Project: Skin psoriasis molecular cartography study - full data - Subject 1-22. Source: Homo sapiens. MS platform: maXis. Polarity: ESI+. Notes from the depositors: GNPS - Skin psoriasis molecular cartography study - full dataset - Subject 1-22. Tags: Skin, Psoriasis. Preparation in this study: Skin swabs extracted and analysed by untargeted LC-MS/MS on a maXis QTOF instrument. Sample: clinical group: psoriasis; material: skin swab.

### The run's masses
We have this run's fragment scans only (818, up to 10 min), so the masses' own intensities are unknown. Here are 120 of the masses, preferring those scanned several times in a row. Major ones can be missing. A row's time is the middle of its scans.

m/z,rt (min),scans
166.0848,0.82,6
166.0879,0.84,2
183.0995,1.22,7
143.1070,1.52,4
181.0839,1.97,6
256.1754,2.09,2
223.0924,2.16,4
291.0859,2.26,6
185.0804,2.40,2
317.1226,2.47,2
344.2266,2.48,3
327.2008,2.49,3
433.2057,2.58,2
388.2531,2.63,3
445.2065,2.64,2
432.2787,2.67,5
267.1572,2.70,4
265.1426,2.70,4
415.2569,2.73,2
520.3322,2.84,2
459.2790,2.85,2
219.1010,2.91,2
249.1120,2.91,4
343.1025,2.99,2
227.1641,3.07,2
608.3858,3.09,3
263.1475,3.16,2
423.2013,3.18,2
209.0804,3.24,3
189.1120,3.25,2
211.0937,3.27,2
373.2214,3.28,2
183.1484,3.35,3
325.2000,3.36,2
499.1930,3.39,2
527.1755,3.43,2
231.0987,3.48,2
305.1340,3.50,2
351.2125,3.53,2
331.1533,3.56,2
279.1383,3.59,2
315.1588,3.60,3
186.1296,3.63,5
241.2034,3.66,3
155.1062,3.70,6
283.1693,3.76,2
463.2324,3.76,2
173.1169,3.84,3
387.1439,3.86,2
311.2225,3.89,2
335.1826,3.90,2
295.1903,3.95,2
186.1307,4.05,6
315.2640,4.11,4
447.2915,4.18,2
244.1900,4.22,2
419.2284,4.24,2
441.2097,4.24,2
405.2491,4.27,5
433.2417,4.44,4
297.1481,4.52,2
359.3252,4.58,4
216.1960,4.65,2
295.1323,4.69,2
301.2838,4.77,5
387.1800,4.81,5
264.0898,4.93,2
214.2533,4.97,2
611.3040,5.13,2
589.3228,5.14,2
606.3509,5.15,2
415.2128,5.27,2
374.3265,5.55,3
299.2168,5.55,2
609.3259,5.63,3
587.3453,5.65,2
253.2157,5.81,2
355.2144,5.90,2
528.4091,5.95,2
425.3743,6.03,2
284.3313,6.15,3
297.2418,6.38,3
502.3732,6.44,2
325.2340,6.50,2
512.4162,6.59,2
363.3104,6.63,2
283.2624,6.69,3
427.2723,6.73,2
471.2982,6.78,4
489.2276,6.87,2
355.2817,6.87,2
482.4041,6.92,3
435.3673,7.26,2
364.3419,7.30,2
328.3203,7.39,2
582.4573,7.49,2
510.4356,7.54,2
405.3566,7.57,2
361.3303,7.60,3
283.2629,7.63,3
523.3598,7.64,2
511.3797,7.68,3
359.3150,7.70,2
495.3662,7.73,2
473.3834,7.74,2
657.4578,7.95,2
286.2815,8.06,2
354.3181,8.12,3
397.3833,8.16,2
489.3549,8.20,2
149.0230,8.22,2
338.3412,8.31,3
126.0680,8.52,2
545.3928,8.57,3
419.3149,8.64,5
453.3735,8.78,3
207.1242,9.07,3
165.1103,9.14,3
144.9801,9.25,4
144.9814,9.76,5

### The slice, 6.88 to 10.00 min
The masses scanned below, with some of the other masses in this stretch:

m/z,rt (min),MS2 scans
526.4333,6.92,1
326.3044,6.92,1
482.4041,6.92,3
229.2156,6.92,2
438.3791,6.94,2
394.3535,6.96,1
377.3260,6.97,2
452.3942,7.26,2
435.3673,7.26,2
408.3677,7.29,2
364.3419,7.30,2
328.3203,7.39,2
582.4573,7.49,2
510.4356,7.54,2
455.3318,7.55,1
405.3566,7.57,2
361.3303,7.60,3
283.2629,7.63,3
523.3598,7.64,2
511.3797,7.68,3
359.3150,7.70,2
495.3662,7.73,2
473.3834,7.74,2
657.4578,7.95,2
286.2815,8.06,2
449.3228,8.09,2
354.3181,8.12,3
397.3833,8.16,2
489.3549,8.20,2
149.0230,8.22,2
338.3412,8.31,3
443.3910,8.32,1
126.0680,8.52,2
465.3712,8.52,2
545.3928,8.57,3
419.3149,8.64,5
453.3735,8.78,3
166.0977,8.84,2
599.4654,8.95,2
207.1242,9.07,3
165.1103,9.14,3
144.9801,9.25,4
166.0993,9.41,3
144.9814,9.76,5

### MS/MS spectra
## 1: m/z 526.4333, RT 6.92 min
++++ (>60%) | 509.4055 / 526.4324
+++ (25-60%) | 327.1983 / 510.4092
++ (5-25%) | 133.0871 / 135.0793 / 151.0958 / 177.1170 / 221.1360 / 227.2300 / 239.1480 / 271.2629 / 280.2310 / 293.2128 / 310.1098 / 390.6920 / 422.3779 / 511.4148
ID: Best ion formula, uncertain: C27H60NO8+. This scan alone may not settle the call.

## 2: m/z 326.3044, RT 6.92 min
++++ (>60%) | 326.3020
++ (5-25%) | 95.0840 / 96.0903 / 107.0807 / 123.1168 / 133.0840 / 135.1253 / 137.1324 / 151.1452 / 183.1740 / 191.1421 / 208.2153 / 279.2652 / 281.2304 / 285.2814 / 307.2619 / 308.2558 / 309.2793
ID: Neutral losses: NH3 to 309.2793. By mass alone: 137.1324 C10H17+, 123.1168 C9H15+, 107.0807 C3H11N2O2+. No confident formula. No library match.

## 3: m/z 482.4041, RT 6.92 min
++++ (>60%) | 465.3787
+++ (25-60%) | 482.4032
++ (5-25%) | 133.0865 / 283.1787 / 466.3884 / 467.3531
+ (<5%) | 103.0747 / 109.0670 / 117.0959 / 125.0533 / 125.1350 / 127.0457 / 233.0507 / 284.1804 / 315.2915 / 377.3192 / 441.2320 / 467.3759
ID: Best ion formula, uncertain: C25H56NO7+. This ion alone may not settle the call.
Peak assignments:
- 482.4032: C25H56NO7+ precursor
- 465.3787: C25H53O7+ (loss of NH3)

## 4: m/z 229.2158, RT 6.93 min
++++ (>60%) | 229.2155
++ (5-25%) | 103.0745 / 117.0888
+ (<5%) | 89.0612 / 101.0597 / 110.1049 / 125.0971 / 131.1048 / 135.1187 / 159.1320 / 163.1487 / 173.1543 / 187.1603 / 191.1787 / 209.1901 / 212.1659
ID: C14H29O2+; most likely C14H28O2 as [M+H]+. No structure assigned.

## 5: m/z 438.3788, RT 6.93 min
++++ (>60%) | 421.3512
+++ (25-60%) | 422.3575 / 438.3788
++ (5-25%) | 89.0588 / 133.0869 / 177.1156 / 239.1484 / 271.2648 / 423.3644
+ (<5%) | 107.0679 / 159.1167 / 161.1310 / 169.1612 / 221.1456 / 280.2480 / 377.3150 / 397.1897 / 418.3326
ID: C23H52NO6+; most likely C23H48O6 as [M+NH4]+. No structure assigned. This scan alone may not settle the call.
Possible structures for C23H48O6 [M+NH4]+ (probability):
- 2-[2-[2-[2-(2-tridecoxyethoxy)ethoxy]ethoxy]ethoxy]ethanol, CCCCCCCCCCCCCOCCOCCOCCOCCOCCO 10%
- CC(C)CCCCCCCCCCOCCOCCOCCOCCOCCO 3%
- none of these 87%
Peak assignments:
- 438.3788: C23H52NO6+ precursor
- 421.3512: C23H49O6+ (loss of NH3)
- 239.1484: C10H23O6+

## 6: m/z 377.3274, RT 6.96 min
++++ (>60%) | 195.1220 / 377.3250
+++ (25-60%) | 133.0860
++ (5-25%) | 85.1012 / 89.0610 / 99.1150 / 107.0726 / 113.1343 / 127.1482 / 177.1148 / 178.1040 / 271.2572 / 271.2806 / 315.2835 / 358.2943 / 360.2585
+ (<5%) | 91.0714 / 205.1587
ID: C21H45O5+; most likely C21H44O5 as [M+H]+. No structure assigned. This scan alone may not settle the call.
Possible structures for C21H44O5 [M+H]+ (probability):
- 2-[2-[2-(2-tridecoxyethoxy)ethoxy]ethoxy]ethanol, CCCCCCCCCCCCCOCCOCCOCCOCCO 29%
- none of these 71%
Peak assignments:
- 377.3250: C21H45O5+ precursor
- 205.1587: C14H21O+
- 195.1220: C8H19O5+
- 127.1482: C9H19+
- 85.1012: C6H13+

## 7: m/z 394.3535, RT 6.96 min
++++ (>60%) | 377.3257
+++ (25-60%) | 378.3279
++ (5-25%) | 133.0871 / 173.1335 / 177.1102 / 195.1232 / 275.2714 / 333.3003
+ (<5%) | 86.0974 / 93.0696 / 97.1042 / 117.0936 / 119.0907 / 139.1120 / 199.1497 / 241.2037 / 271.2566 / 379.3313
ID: Comes out with scan 6, and the two masses fit one molecule, C21H44O5, as [M+H]+ there and [M+NH4]+ here. The ion is then C21H48NO5+.
Possible structures for C21H44O5 [M+NH4]+ (probability):
- 2-[2-[2-(2-tridecoxyethoxy)ethoxy]ethoxy]ethanol, CCCCCCCCCCCCCOCCOCCOCCOCCO 21%
- 2-[2-[2-[2-(11-methyldodecoxy)ethoxy]ethoxy]ethoxy]ethanol, CC(C)CCCCCCCCCCOCCOCCOCCOCCO 9%
- CCCCCCCCCC(C)CCOCCOCCOCCOCCO (in silico) 3%
- none of these 67%
Peak assignments:
- 377.3257: C21H45O5+ (loss of NH3)
- 333.3003: C19H41O4+ (loss of C2H7NO)
- 275.2714: C20H35+
- 195.1232: C8H19O5+
- 173.1335: C13H17+
- 139.1120: C9H15O+

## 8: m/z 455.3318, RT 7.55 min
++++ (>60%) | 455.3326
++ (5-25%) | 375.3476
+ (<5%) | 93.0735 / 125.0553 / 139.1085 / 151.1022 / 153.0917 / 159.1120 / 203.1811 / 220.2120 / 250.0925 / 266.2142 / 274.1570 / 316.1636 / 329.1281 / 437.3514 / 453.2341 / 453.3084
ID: Best ion formula, uncertain: C24H48NaO6+. This ion alone may not settle the call.

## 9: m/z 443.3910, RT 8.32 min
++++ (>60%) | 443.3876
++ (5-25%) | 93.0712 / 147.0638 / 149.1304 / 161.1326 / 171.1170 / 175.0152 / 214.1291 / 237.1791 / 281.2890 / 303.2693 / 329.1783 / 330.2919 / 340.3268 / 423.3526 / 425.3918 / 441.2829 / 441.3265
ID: By mass alone: 171.1170 C13H15+, 161.1326 C12H17+. No confident formula. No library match.

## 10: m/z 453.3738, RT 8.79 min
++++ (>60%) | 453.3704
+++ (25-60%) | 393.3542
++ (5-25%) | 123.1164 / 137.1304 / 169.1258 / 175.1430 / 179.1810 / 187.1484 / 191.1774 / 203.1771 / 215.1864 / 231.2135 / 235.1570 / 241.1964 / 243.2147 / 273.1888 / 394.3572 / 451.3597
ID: Best ion formula, uncertain: C31H49O2+.

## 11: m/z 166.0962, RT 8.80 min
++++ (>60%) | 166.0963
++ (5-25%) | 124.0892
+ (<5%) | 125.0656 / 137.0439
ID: Best ion formula, uncertain: C8H12N3O+. This scan alone may not settle the call.

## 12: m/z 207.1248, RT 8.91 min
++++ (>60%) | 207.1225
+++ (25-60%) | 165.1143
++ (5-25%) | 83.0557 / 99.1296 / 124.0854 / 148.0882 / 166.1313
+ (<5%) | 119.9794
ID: C10H15N4O+; most likely C10H14N4O as [M+H]+. No structure assigned.

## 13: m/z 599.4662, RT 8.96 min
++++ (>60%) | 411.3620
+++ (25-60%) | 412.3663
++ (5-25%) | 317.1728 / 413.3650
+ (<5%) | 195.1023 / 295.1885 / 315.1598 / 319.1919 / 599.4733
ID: C38H63O5+; most likely C38H62O5 as [M+H]+. No structure assigned.
Possible structures for C38H62O5 [M+H]+ (probability):
- CCC(CCC(C)C1CCC2C3C(=O)C=C4CC(OC(=O)CCCCCCCC(=O)O)CCC4(C)C3CCC12C)C(C)C (in silico) 15%
- none of these 85%
Peak assignments:
- 411.3620: C29H47O+
- 317.1728: C19H25O4+
- 295.1885: C17H27O4+

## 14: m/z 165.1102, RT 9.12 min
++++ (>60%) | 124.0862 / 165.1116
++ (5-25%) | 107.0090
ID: Best ion formula, uncertain: C6H14N4Na+. This scan alone may not settle the call.
Peak assignments:
- 165.1116: C6H14N4Na+ precursor
- 124.0862: C6H10N3+

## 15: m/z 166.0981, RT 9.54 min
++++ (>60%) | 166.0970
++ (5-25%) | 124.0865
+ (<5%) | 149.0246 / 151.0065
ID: C8H12N3O+; most likely C8H11N3O as [M+H]+. No structure assigned. This scan alone may not settle the call.
Peak assignments:
- 166.0970: C8H12N3O+ precursor
- 124.0865: C6H10N3+ (loss of C2H2O)

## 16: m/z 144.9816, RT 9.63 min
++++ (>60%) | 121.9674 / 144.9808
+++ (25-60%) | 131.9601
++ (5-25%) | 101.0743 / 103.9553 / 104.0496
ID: Best ion formula, uncertain: C2H7ClO3P+. Much of the strong signal is not assigned to this ion.

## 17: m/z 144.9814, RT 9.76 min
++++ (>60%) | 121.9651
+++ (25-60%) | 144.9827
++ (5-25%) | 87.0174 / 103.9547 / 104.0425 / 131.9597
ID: Best ion formula, uncertain: C2H7ClO3P+. This scan alone may not settle the call. Much of the strong signal is not assigned to this ion.

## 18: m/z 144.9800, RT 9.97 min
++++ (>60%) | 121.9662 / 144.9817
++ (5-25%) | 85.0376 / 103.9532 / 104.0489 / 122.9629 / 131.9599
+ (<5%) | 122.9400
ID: Likely inorganic or metal-containing ion. This scan alone may not settle the call.

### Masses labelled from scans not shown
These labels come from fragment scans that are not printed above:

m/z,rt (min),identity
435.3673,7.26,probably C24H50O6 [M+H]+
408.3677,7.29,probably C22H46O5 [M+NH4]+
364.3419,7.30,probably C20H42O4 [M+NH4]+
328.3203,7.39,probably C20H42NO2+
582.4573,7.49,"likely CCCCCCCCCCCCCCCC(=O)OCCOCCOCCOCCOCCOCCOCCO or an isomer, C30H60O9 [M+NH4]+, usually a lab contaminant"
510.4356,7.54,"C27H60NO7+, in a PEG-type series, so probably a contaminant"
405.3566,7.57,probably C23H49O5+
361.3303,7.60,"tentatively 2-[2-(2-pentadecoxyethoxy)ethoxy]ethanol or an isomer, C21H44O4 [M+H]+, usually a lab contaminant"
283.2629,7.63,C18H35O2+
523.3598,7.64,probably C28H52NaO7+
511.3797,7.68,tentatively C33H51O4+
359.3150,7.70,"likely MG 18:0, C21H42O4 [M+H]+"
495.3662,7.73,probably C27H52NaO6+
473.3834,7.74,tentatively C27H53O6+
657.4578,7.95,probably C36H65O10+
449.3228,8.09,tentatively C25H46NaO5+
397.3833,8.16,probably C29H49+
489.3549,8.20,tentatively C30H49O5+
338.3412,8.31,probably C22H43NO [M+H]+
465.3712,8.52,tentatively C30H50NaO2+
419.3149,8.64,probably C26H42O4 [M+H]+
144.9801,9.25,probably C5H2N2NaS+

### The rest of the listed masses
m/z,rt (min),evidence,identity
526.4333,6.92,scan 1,"tentatively C27H60NO8+, in a PEG-type series, so probably a contaminant"
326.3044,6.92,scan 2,unassigned
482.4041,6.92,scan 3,"tentatively C25H56NO7+, in a PEG-type series, so probably a contaminant"
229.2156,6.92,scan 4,probably C14H28O2 [M+H]+
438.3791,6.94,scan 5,"probably C23H48O6 [M+NH4]+, in a PEG-type series, so probably a contaminant"
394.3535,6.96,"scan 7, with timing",probably [M+NH4]+ of the molecule that gives 377.3260 (C21H44O5)
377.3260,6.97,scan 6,probably C21H44O5 [M+H]+
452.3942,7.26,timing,probably [M+NH4]+ of the molecule that gives 435.3673 (C24H50O6)
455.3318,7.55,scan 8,tentatively C24H48NaO6+
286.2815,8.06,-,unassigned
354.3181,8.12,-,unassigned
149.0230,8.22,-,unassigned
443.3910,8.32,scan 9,unassigned
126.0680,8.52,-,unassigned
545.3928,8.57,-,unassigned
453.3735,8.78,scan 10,tentatively C31H49O2+
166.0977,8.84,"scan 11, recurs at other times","tentatively C8H12N3O+ (perhaps background, or a peak's tail)"
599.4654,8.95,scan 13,probably C38H62O5 [M+H]+
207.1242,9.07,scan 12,probably C10H14N4O [M+H]+
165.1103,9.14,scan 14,tentatively C6H14N4Na+
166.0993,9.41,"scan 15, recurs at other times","probably C8H11N3O [M+H]+ (perhaps background, or a peak's tail)"
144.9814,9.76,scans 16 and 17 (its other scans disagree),tentatively C2H7ClO3P+ (the spectrum may be mixed)

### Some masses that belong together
- At 6.97 min, 2 masses probably come from one molecule, C21H44O5: 377.3260 [M+H]+ and 394.3535 [M+NH4]+.
- At 7.26 min, 2 masses probably come from one molecule, C24H50O6: 435.3673 [M+H]+ and 452.3942 [M+NH4]+.